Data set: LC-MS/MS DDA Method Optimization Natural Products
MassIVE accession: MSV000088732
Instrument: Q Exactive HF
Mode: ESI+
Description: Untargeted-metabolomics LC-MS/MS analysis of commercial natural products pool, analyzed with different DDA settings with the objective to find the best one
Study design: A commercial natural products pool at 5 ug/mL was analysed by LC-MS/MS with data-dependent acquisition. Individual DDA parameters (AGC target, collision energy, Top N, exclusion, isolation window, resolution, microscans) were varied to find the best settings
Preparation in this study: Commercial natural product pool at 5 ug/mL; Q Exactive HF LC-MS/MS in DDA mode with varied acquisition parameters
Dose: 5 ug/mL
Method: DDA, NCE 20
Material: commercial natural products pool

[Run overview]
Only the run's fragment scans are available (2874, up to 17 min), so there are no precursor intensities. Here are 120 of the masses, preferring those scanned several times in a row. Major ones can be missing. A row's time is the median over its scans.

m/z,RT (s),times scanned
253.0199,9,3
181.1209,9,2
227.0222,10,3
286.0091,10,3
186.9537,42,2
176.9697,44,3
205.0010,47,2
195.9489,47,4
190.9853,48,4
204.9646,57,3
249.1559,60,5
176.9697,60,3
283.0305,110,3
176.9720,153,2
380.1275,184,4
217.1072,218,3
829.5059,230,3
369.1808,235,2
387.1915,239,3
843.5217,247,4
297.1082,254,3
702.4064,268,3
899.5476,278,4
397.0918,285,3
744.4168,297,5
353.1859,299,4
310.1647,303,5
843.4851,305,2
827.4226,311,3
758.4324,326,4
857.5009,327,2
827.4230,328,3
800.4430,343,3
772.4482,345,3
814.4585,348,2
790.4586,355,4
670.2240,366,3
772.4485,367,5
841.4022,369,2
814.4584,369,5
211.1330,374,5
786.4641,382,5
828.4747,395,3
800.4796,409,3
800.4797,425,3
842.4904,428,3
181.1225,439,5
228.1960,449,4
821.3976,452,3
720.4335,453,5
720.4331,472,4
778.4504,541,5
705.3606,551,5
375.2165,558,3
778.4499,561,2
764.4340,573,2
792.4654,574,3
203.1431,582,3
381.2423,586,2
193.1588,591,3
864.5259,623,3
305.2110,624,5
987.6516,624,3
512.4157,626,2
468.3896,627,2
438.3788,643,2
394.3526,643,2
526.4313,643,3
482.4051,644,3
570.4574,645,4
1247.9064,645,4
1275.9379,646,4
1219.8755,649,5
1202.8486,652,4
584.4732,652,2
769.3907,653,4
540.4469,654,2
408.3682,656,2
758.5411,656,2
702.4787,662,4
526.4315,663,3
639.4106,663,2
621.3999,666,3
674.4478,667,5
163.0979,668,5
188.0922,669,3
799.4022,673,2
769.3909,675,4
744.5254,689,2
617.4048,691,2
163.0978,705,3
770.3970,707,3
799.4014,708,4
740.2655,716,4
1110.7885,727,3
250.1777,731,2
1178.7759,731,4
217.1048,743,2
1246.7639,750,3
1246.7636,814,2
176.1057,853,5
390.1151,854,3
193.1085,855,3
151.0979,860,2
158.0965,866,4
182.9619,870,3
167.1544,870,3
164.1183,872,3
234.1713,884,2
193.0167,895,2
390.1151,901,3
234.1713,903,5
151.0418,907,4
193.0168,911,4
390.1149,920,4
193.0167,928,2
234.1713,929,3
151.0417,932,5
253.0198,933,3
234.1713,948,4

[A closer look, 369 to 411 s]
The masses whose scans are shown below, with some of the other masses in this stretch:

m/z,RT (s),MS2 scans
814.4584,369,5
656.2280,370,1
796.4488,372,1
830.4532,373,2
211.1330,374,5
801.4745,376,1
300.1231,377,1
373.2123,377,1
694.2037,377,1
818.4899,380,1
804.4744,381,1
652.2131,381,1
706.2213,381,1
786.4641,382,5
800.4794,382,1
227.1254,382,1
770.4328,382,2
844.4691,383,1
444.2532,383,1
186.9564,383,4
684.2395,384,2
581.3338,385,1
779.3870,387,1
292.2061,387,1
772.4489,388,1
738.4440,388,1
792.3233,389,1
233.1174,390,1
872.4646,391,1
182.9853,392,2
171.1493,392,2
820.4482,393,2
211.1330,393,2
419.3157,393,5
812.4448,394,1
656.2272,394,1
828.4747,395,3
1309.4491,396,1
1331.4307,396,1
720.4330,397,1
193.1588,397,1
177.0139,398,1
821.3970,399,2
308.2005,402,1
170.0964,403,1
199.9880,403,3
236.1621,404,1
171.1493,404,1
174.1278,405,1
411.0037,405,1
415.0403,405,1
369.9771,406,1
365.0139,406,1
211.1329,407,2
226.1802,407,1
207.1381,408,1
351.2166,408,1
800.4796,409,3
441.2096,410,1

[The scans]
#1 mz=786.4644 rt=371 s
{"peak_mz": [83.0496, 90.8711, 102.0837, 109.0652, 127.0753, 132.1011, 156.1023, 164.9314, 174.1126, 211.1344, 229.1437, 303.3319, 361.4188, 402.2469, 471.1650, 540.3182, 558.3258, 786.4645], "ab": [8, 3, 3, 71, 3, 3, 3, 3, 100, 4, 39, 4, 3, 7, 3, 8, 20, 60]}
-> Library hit: Turimycin H-5; C40H67NO14; [M+H]+; COC1C(O)CC(=O)OC(C)CC=CC=CC(O)C(C)CC(CC=O)C1OC1OC(C)C(OC2CC(C)(O)C(OC(=O)CC(C)C)C(C)O2)C(N(C)C)C1O. Compound class: Organic oxygen compounds / Organooxygen compounds.
Peak formulas, by exact mass: 83.0496 C5H7O+; 109.0652 C7H9O+; 156.1023 C8H14NO2+; 174.1126 C8H16NO3+; 229.1437 C12H21O4+; 540.3182 C28H46NO9+; 786.4645 C40H68NO14+ (precursor)

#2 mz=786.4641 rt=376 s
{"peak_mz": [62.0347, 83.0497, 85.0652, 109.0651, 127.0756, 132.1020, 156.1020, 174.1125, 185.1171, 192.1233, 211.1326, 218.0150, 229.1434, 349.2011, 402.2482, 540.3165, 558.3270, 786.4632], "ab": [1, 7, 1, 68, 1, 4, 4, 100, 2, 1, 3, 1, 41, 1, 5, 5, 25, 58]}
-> [M+H]+, C40H67NO14, COC1C(O)CC(=O)OC(C)CC=CC=CC(O)C(C)CC(CC=O)C1OC1OC(C)C(OC2CC(C)(O)C(OC(=O)CC(C)C)C(C)O2)C(N(C)C)C1O, Turimycin H-5 [level 2].
Peak formulas, by exact mass: 83.0497 C5H7O+; 109.0651 C7H9O+; 156.1020 C8H14NO2+; 174.1125 C8H16NO3+; 211.1326 C12H19O3+; 229.1434 C12H21O4+; 540.3165 C28H46NO9+; 558.3270 C28H48NO10+; 786.4632 C40H68NO14+ (precursor)

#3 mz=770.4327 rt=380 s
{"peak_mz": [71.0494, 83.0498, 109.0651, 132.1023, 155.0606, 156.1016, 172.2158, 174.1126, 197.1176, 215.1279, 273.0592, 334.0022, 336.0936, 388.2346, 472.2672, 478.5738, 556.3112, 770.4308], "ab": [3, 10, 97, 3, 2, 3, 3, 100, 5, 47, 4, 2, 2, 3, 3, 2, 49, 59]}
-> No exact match. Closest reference: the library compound, COC1C(O)CC(=O)OC(C)C=CC=CCC(=O)C(C)CC(CC=O)C1OC1OC(C)C(OC2CC(C)(O)C(OC(=O)CC(C)C)C(C)O2)C(N(C)C)C1O ([M+H]+ 784.4478), shifted by -14.0157 (-CH2). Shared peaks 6, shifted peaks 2. That gives C39H63NO14 ([M+H]+). The scaffold is a hypothesis.
Peak formulas, by exact mass: 71.0494 C4H7O+; 83.0498 C5H7O+; 109.0651 C7H9O+; 132.1023 C6H14NO2+; 156.1016 C8H14NO2+; 174.1126 C8H16NO3+; 215.1279 C11H19O4+; 556.3112 C28H46NO10+; 770.4308 C39H64NO14+ (precursor)

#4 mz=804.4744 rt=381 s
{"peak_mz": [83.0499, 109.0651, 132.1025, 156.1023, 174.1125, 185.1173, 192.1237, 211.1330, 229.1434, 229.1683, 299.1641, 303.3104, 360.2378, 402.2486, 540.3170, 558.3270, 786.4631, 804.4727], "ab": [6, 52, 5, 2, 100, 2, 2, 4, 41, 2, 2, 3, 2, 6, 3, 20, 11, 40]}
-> Tentatively COC1C(OC(C)=O)CC(=O)OC(C)CC=CC(O)C(C)CC(CCO)C1OC1OC(C)C(OC2CC(C)(O)C(OC(=O)CC(C)C)C(C)O2)C(N(C)C)C1O or a related isomer (C40H69NO15, [M+H]+). (p = 0.51).
Chance of each structure for C40H69NO15 [M+H]+: 0.17 COC1C(OC(C)=O)CC(=O)OC(C)CC=CC(O)C(C)CC(CCO)C1OC1OC(C)C(OC2CC(C)(O)C(OC(=O)CC(C)C)C(C)O2)C(N(C)C)C1O; 0.83 not listed
Peak formulas, by exact mass: 83.0499 C5H7O+; 109.0651 C7H9O+; 132.1025 C6H14NO2+; 174.1125 C8H16NO3+; 229.1434 C12H21O4+; 402.2486 C20H36NO7+; 558.3270 C28H48NO10+; 786.4631 C40H68NO14+ (loss of H2O); 804.4727 C40H70NO15+ (precursor)

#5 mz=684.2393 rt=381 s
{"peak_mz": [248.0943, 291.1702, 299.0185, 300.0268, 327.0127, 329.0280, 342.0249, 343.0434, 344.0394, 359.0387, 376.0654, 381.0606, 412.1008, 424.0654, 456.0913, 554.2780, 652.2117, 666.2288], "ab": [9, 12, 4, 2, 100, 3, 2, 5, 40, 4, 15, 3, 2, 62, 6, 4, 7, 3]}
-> Likely formula C33H42BrN5O6 ([M+H]+, ion C33H43BrN5O6+). (p = 0.96). Class: Ergoline and derivatives.
Chance of each structure for C33H42BrN5O6 [M+H]+: 0.17 COC1(C(=O)NC2(C(C)C)OC3(O)C4CCCN4C(=O)C(CC(C)C)N3C2=O)C=C2c3cccc4[nH]c(Br)c(c34)CC2N(C)C1 (in silico); 0.03 CCC(C)C1C(=O)N2CCCC2C2(O)OC(NC(=O)C3(OC)C=C4c5cccc6[nH]c(Br)c(c56)CC4N(C)C3)(C(C)C)C(=O)N12 (in silico); 0.80 not listed
Peak formulas, by exact mass: 291.1702 C16H23N2O3+; 327.0127 C16H12BrN2O+; 343.0434 C17H16BrN2O+; 344.0394 C16H15BrN3O+; 376.0654 C17H19BrN3O2+; 424.0654 C21H19BrN3O2+; 456.0913 C22H23BrN3O3+; 554.2780 C32H36N5O4+; 652.2117 C32H39BrN5O5+ (loss of CH4O)

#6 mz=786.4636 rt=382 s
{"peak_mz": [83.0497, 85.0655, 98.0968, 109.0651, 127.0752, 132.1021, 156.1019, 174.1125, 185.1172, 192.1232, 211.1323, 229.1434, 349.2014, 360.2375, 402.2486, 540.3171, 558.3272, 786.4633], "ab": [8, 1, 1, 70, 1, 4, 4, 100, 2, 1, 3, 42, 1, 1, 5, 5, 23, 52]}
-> Comes out with scan 4, and the two masses fit one molecule, C40H69NO15, as [M+H]+ there and [M+H-H2O]+ here. From this scan alone: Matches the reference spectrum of Turimycin H-5. Formula C40H67NO14, ion [M+H]+, structure COC1C(O)CC(=O)OC(C)CC=CC=CC(O)C(C)CC(CC=O)C1OC1OC(C)C(OC2CC(C)(O)C(OC(=O)CC(C)C)C(C)O2)C(N(C)C)C1O. Compound class: Organooxygen compounds.
Peak formulas, by exact mass: 83.0497 C5H7O+; 98.0968 C6H12N+; 109.0651 C7H9O+; 156.1019 C8H14NO2+; 174.1125 C8H16NO3+; 211.1323 C12H19O3+; 229.1434 C12H21O4+; 540.3171 C28H46NO9+; 558.3272 C28H48NO10+; 786.4633 C40H68NO14+ (precursor)

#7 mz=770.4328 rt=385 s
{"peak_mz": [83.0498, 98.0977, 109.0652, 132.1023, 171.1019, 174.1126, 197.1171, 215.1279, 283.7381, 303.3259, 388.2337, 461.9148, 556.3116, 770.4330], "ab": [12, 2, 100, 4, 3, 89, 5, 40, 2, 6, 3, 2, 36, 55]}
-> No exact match. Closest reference: a known compound, COC1C(O)CC(=O)OC(C)C=CC=CCC(=O)C(C)CC(CC=O)C1OC1OC(C)C(OC2CC(C)(O)C(OC(=O)CC(C)C)C(C)O2)C(N(C)C)C1O ([M+H]+ 784.4478), shifted by -14.0157 (-CH2). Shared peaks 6, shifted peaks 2. That gives C39H63NO14 ([M+H]+). Treat the relationship as a lead only.
Peak formulas, by exact mass: 83.0498 C5H7O+; 109.0652 C7H9O+; 132.1023 C6H14NO2+; 171.1019 C9H15O3+; 174.1126 C8H16NO3+; 215.1279 C11H19O4+; 556.3116 C28H46NO10+; 770.4330 C39H64NO14+ (precursor)

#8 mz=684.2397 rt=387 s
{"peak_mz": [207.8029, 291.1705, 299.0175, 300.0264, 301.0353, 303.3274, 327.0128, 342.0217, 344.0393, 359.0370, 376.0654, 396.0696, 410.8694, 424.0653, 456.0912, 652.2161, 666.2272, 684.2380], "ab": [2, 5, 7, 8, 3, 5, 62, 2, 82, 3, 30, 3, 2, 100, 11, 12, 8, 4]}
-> Likely formula C33H42BrN5O6 ([M+H]+, ion C33H43BrN5O6+). (p = 0.96). Class: Ergoline and derivatives.
Chance of each structure for C33H42BrN5O6 [M+H]+: 0.17 COC1(C(=O)NC2(C(C)C)OC3(O)C4CCCN4C(=O)C(CC(C)C)N3C2=O)C=C2c3cccc4[nH]c(Br)c(c34)CC2N(C)C1 (in silico); 0.03 CCC(C)C1C(=O)N2CCCC2C2(O)OC(NC(=O)C3(OC)C=C4c5cccc6[nH]c(Br)c(c56)CC4N(C)C3)(C(C)C)C(=O)N12 (in silico); 0.80 not listed
Peak formulas, by exact mass: 291.1705 C16H23N2O3+; 327.0128 C16H12BrN2O+; 344.0393 C16H15BrN3O+; 376.0654 C17H19BrN3O2+; 424.0653 C21H19BrN3O2+; 456.0912 C22H23BrN3O3+; 666.2272 C33H41BrN5O5+ (loss of H2O); 684.2380 C33H43BrN5O6+ (precursor)

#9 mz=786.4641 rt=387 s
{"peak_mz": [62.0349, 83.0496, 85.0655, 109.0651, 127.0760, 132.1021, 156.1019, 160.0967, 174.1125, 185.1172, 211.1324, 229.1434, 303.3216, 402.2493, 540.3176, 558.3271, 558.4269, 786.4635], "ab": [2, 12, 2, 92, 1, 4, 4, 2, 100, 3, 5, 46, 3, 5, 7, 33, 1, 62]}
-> Appears at about the same time as scan 4, and together they fit one molecule, C40H69NO15, as [M+H]+ there and [M+H-H2O]+ here. Without that clue: Level 2: Turimycin H-5 | C40H67NO14 | [M+H]+ | COC1C(O)CC(=O)OC(C)CC=CC=CC(O)C(C)CC(CC=O)C1OC1OC(C)C(OC2CC(C)(O)C(OC(=O)CC(C)C)C(C)O2)C(N(C)C)C1O.
Peak formulas, by exact mass: 83.0496 C5H7O+; 109.0651 C7H9O+; 156.1019 C8H14NO2+; 174.1125 C8H16NO3+; 211.1324 C12H19O3+; 229.1434 C12H21O4+; 540.3176 C28H46NO9+; 558.3271 C28H48NO10+; 786.4635 C40H68NO14+ (precursor)

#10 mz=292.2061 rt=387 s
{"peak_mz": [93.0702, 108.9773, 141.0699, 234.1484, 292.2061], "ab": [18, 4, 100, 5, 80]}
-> The ion is C21H26N+. (p = 1.00). Class: Naphthalenes.
Peak formulas, by exact mass: 93.0702 C7H9+ (loss of C14H17N); 141.0699 C11H9+ (loss of C10H17N); 292.2061 C21H26N+ (precursor)

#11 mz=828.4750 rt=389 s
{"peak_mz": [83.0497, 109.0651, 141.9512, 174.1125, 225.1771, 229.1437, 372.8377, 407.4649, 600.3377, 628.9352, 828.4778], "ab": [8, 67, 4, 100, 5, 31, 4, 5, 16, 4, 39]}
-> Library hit: josamycin; C42H69NO15; [M+H]+; O=C1CC(OC(C)=O)C(OC)C(OC2OC(C)C(OC3CC(C)(O)C(OC(=O)CC(C)C)C(C)O3)C(N(C)C)C2O)C(CC=O)CC(C)C(O)C=CC=CCC(C)O1. Compound class: Organic oxygen compounds > Organooxygen compounds.
Peak formulas, by exact mass: 83.0497 C5H7O+; 109.0651 C7H9O+; 174.1125 C8H16NO3+; 229.1437 C12H21O4+; 600.3377 C30H50NO11+; 828.4778 C42H70NO15+ (precursor)

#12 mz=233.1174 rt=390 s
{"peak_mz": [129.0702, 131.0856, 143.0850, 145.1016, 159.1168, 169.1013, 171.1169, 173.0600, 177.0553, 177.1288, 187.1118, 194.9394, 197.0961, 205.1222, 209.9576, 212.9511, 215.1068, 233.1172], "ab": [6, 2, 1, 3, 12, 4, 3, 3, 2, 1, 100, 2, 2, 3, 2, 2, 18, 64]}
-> The ion is C14H17O3+. (p = 1.00).
Chance of each structure: 0.12 fraxinellone, CC1=C2C(=O)OC(c3ccoc3)C2(C)CCC1 as [M+H]+; 0.05 orobanchol ABC-rings, CC1(C)CCCC2=C1C1OC(=O)C(=CO)C1C2O as [M+H-H2O]+; 0.83 not listed
Peak formulas, by exact mass: 129.0702 C10H9+ (loss of C4H8O3); 159.1168 C12H15+ (loss of C2H2O3); 187.1118 C13H15O+ (loss of CH2O2); 215.1068 C14H15O2+ (loss of H2O); 233.1172 C14H17O3+ (precursor)

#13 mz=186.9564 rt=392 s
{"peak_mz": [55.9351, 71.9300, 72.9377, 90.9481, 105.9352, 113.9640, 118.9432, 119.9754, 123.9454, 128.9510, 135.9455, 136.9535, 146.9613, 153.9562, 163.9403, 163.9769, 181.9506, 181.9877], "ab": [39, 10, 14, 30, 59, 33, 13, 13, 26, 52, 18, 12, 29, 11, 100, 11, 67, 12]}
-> Likely inorganic or metal-containing ion. (p = 0.80)

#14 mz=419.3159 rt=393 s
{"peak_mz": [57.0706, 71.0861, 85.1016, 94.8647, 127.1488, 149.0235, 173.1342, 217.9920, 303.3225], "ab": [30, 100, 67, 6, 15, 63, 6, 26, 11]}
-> Likely formula C26H42O4 ([M+H]+, ion C26H43O4+). (p = 0.95). Class: Benzene and substituted derivatives.
Peak formulas, by exact mass: 57.0706 C4H9+; 71.0861 C5H11+; 85.1016 C6H13+; 127.1488 C9H19+; 149.0235 C8H5O3+

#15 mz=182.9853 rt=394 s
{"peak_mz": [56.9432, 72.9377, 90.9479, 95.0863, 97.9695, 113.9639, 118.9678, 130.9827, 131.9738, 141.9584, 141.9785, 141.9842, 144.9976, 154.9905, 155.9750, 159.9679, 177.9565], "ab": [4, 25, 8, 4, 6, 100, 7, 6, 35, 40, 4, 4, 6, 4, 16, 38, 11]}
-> Likely inorganic or metal-containing ion. (p = 0.80)

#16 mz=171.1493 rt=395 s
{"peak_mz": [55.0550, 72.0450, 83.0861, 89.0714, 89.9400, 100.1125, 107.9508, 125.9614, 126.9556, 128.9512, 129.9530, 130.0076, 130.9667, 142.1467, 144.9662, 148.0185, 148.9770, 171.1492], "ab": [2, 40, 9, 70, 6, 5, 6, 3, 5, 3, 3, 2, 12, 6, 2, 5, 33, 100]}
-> Tentatively 3-Cyclohexyl-1,1-dimethylurea, CN(C)C(=O)NC1CCCCC1 (C9H18N2O, [M+H]+). (p = 0.58).
Chance of each structure for C9H18N2O [M+H]+: 0.58 3-Cyclohexyl-1,1-dimethylurea, CN(C)C(=O)NC1CCCCC1; 0.42 not listed
Peak formulas, by exact mass: 72.0450 C3H6NO+ (loss of C6H13N); 83.0861 C6H11+ (loss of C3H8N2O); 89.0714 C3H9N2O+ (loss of C6H10); 100.1125 C6H14N+ (loss of C3H5NO); 171.1492 C9H19N2O+ (precursor)

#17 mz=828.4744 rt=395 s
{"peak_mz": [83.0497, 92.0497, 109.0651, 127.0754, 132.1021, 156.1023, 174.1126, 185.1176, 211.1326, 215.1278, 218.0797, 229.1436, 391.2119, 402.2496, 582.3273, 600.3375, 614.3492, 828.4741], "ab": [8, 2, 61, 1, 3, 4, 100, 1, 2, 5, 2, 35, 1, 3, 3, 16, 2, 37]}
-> Level 2: josamycin | C42H69NO15 | [M+H]+ | COC1C(OC(C)=O)CC(=O)OC(C)CC=CC=CC(O)C(C)CC(CC=O)C1OC1OC(C)C(OC2CC(C)(O)C(OC(=O)CC(C)C)C(C)O2)C(N(C)C)C1O.
Peak formulas, by exact mass: 83.0497 C5H7O+; 109.0651 C7H9O+; 127.0754 C7H11O2+; 132.1021 C6H14NO2+; 156.1023 C8H14NO2+; 174.1126 C8H16NO3+; 185.1176 C10H17O3+; 211.1326 C12H19O3+; 229.1436 C12H21O4+; 391.2119 C22H31O6+; 402.2496 C20H36NO7+; 582.3273 C30H48NO10+; 600.3375 C30H50NO11+; 828.4741 C42H70NO15+ (precursor)

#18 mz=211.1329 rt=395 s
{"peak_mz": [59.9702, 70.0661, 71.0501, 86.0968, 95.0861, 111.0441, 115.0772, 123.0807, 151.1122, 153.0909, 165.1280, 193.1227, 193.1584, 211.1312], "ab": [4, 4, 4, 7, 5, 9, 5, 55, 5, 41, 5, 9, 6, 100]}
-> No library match. No confident formula. Precursor loses H2O to 193.1227. Fragments with one fitting formula: 151.1122 C10H15O+, 123.0807 C8H11O+, 111.0441 C6H7O2+, 86.0968 C5H12N+.

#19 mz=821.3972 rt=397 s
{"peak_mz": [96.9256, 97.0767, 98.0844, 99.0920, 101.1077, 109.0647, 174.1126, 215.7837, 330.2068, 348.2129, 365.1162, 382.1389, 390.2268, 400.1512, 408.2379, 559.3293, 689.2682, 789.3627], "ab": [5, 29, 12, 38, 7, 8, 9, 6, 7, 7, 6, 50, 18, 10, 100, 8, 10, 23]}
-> Tentatively COC1C=COC2(C)Oc3c(C)c(O)c4c(c3C2=O)C(=O)C(C=NN2CCN(C)CC2)=C(NC(=O)C(C)=CC=CC(C)C(O)C(C)C(O)C(C)C(OC(C)=O)C1C)C4=O or a related isomer (C43H56N4O12, [M+H]+). (p = 0.52).
Chance of each structure: 0.39 COC1C=COC2(C)Oc3c(C)c(O)c4c(c3C2=O)C(=O)C(C=NN2CCN(C)CC2)=C(NC(=O)C(C)=CC=CC(C)C(O)C(C)C(O)C(C)C(OC(C)=O)C1C)C4=O as [M+H]+; 0.06 COC(C=COC1(C)Oc2c(C)c(O)c3c(c2C1=O)C(O)=C(C=NN1CCN(C)CC1)C(=O)C3=O)C(C)C(OC(C)=O)C(C)C(O)C(C)C(O)C(C)C=CC=C(C)C(N)=O as [M+H-H2O]+; 0.55 not listed
Peak formulas, by exact mass: 97.0767 C5H9N2+; 99.0920 C5H11N2+; 101.1077 C5H13N2+; 109.0647 C7H9O+; 174.1126 C8H16NO3+; 330.2068 C20H28NO3+; 348.2129 C15H30N3O6+; 382.1389 C20H20N3O5+; 400.1512 C20H22N3O6+; 408.2379 C22H34NO6+; 559.3293 C33H43N4O4+

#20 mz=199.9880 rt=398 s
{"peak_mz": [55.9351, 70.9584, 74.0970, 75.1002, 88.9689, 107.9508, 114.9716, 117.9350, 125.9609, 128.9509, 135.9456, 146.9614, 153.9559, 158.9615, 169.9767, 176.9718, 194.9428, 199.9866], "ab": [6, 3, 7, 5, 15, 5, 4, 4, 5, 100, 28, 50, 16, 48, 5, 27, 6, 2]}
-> Likely inorganic or metal-containing ion. (p = 0.80)

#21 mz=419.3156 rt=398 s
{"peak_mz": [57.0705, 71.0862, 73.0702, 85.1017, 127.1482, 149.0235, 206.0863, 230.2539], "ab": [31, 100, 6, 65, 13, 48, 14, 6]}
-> Likely formula C26H42O4 ([M+H]+, ion C26H43O4+). (p = 0.95).
Peak formulas, by exact mass: 57.0705 C4H9+; 71.0862 C5H11+; 85.1017 C6H13+; 127.1482 C9H19+; 149.0235 C8H5O3+

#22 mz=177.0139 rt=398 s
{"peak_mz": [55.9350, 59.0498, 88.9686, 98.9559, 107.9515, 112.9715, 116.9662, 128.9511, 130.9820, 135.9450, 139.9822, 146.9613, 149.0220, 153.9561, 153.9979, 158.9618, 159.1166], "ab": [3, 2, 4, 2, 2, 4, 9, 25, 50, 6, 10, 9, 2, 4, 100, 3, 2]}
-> Likely inorganic or metal-containing ion. (p = 0.80)

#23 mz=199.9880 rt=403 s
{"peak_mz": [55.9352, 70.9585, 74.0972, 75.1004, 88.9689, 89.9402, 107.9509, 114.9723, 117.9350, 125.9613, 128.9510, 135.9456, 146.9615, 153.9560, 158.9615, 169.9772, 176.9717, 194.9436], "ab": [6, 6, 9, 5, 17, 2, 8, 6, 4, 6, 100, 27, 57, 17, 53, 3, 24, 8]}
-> Likely inorganic or metal-containing ion. (p = 0.80)

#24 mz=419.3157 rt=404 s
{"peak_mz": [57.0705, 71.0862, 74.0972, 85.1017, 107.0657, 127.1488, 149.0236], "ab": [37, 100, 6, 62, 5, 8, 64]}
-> Likely formula C26H42O4 ([M+H]+, ion C26H43O4+). (p = 0.97). Class: Benzene and substituted derivatives.
Peak formulas, by exact mass: 57.0705 C4H9+; 71.0862 C5H11+; 85.1017 C6H13+; 127.1488 C9H19+; 149.0236 C8H5O3+

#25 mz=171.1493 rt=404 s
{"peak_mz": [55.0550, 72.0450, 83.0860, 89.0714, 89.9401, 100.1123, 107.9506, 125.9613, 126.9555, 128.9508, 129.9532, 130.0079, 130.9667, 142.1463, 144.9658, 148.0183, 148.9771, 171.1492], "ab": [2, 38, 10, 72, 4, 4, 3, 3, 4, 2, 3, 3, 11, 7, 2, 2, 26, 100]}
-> Tentatively 3-Cyclohexyl-1,1-dimethylurea, CN(C)C(=O)NC1CCCCC1 (C9H18N2O, [M+H]+). (p = 0.58).
Chance of each structure for C9H18N2O [M+H]+: 0.58 3-Cyclohexyl-1,1-dimethylurea, CN(C)C(=O)NC1CCCCC1; 0.42 not listed
Peak formulas, by exact mass: 72.0450 C3H6NO+ (loss of C6H13N); 83.0860 C6H11+ (loss of C3H8N2O); 89.0714 C3H9N2O+ (loss of C6H10); 100.1123 C6H14N+ (loss of C3H5NO); 171.1492 C9H19N2O+ (precursor)

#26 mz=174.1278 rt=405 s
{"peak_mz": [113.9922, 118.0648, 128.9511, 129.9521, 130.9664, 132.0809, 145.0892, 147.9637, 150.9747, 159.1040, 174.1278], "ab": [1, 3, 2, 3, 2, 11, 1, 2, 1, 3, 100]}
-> [M+H]+ of C12H15N, probably 2,2,4-Trimethyl-1,2-dihydroquinoline, CC1=CC(C)(C)Nc2ccccc21. (p = 0.85). Class: Quinolines and derivatives.
Chance of each structure for C12H15N [M+H]+: 0.85 2,2,4-Trimethyl-1,2-dihydroquinoline, CC1=CC(C)(C)Nc2ccccc21; 0.15 not listed
Peak formulas, by exact mass: 118.0648 C8H8N+ (loss of C4H8); 132.0809 C9H10N+ (loss of C3H6); 145.0892 C10H11N+•; 159.1040 C11H13N+•; 174.1278 C12H16N+ (precursor)

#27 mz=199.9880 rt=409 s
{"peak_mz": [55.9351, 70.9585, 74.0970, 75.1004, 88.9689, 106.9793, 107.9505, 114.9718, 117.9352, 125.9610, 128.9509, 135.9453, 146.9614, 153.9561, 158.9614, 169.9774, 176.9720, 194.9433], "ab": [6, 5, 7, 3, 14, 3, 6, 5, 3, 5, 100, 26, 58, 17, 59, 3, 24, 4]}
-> Likely inorganic or metal-containing ion. (p = 0.80)

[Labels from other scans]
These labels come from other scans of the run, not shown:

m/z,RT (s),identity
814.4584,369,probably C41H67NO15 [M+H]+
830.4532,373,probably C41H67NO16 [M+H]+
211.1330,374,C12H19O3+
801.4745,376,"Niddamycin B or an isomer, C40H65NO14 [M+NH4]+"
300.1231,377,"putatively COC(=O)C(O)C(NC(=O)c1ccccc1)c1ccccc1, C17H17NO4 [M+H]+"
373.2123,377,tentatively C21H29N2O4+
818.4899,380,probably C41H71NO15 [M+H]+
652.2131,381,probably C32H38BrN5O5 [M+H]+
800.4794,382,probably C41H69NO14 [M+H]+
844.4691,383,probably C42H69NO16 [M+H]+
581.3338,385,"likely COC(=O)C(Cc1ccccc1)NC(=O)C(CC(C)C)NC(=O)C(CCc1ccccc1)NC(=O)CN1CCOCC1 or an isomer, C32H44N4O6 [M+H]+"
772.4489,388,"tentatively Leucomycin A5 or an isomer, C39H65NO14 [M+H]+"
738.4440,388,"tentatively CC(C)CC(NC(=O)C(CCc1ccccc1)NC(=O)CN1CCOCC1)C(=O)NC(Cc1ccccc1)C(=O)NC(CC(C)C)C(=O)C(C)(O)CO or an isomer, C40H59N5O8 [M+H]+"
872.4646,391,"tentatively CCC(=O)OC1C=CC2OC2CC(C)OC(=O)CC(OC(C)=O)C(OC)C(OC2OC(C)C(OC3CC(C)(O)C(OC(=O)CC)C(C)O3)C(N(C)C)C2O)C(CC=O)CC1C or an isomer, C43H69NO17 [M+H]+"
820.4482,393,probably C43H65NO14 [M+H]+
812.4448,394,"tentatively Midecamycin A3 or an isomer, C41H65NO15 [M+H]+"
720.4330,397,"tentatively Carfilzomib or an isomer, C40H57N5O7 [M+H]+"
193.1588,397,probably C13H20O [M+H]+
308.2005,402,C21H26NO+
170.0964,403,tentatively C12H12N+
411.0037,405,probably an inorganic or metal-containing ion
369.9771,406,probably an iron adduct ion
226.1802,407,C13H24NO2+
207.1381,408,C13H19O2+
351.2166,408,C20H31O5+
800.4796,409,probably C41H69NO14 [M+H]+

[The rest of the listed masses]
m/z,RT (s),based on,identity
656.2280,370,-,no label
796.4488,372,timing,probably [M+H-H2O]+ of the molecule that gives 814.4584 (C41H67NO15)
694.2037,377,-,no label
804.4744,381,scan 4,"tentatively COC1C(OC(C)=O)CC(=O)OC(C)CC=CC(O)C(C)CC(CCO)C1OC1OC(C)C(OC2CC(C)(O)C(OC(=O)CC(C)C)C(C)O2)C(N(C)C)C1O or an isomer, C40H69NO15 [M+H]+"
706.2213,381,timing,probably [M+Na]+ of the molecule that gives 684.2395 (C33H42BrN5O6)
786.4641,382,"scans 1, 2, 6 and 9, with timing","putatively Turimycin H-5, C40H67NO14 [M+H]+, though it may just be [M+H-H2O]+ of the molecule that gives 804.4744 (C40H69NO15)"
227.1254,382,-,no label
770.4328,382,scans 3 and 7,probably C39H63NO14 [M+H]+
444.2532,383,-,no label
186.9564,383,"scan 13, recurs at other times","probably an inorganic or metal-containing ion (perhaps background, or a peak's tail)"
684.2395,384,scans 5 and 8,probably C33H42BrN5O6 [M+H]+
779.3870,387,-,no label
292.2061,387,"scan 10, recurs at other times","C21H26N+ (perhaps background, or a peak's tail)"
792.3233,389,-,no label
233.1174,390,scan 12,C14H17O3+
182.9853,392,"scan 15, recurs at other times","probably an inorganic or metal-containing ion (perhaps background, or a peak's tail)"
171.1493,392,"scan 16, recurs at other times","tentatively 3-Cyclohexyl-1,1-dimethylurea, C9H18N2O [M+H]+ (perhaps background, or a peak's tail)"
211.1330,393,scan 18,no label
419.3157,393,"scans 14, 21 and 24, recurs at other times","probably C26H42O4 [M+H]+ (perhaps background, or a peak's tail)"
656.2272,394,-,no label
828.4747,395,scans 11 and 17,"putatively josamycin, C42H69NO15 [M+H]+"
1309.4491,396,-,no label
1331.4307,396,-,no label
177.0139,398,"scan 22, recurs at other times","probably an inorganic or metal-containing ion (perhaps background, or a peak's tail)"
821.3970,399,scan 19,"tentatively COC1C=COC2(C)Oc3c(C)c(O)c4c(c3C2=O)C(=O)C(C=NN2CCN(C)CC2)=C(NC(=O)C(C)=CC=CC(C)C(O)C(C)C(O)C(C)C(OC(C)=O)C1C)C4=O or an isomer, C43H56N4O12 [M+H]+"
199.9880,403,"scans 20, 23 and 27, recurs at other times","probably an inorganic or metal-containing ion (perhaps background, or a peak's tail)"
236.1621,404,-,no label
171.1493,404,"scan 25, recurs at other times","tentatively 3-Cyclohexyl-1,1-dimethylurea, C9H18N2O [M+H]+ (perhaps background, or a peak's tail)"
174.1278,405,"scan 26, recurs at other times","likely 2,2,4-Trimethyl-1,2-dihydroquinoline, C12H15N [M+H]+, usually a lab contaminant (perhaps background, or a peak's tail)"
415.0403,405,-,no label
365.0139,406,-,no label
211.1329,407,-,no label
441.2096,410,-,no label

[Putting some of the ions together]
- At 369 s, 2 masses probably come from one molecule, C41H67NO15: 814.4584 [M+H]+ and 796.4488 [M+H-H2O]+.
- At 384 s, 2 masses probably come from one molecule, C33H42BrN5O6: 684.2395 [M+H]+ and 706.2213 [M+Na]+.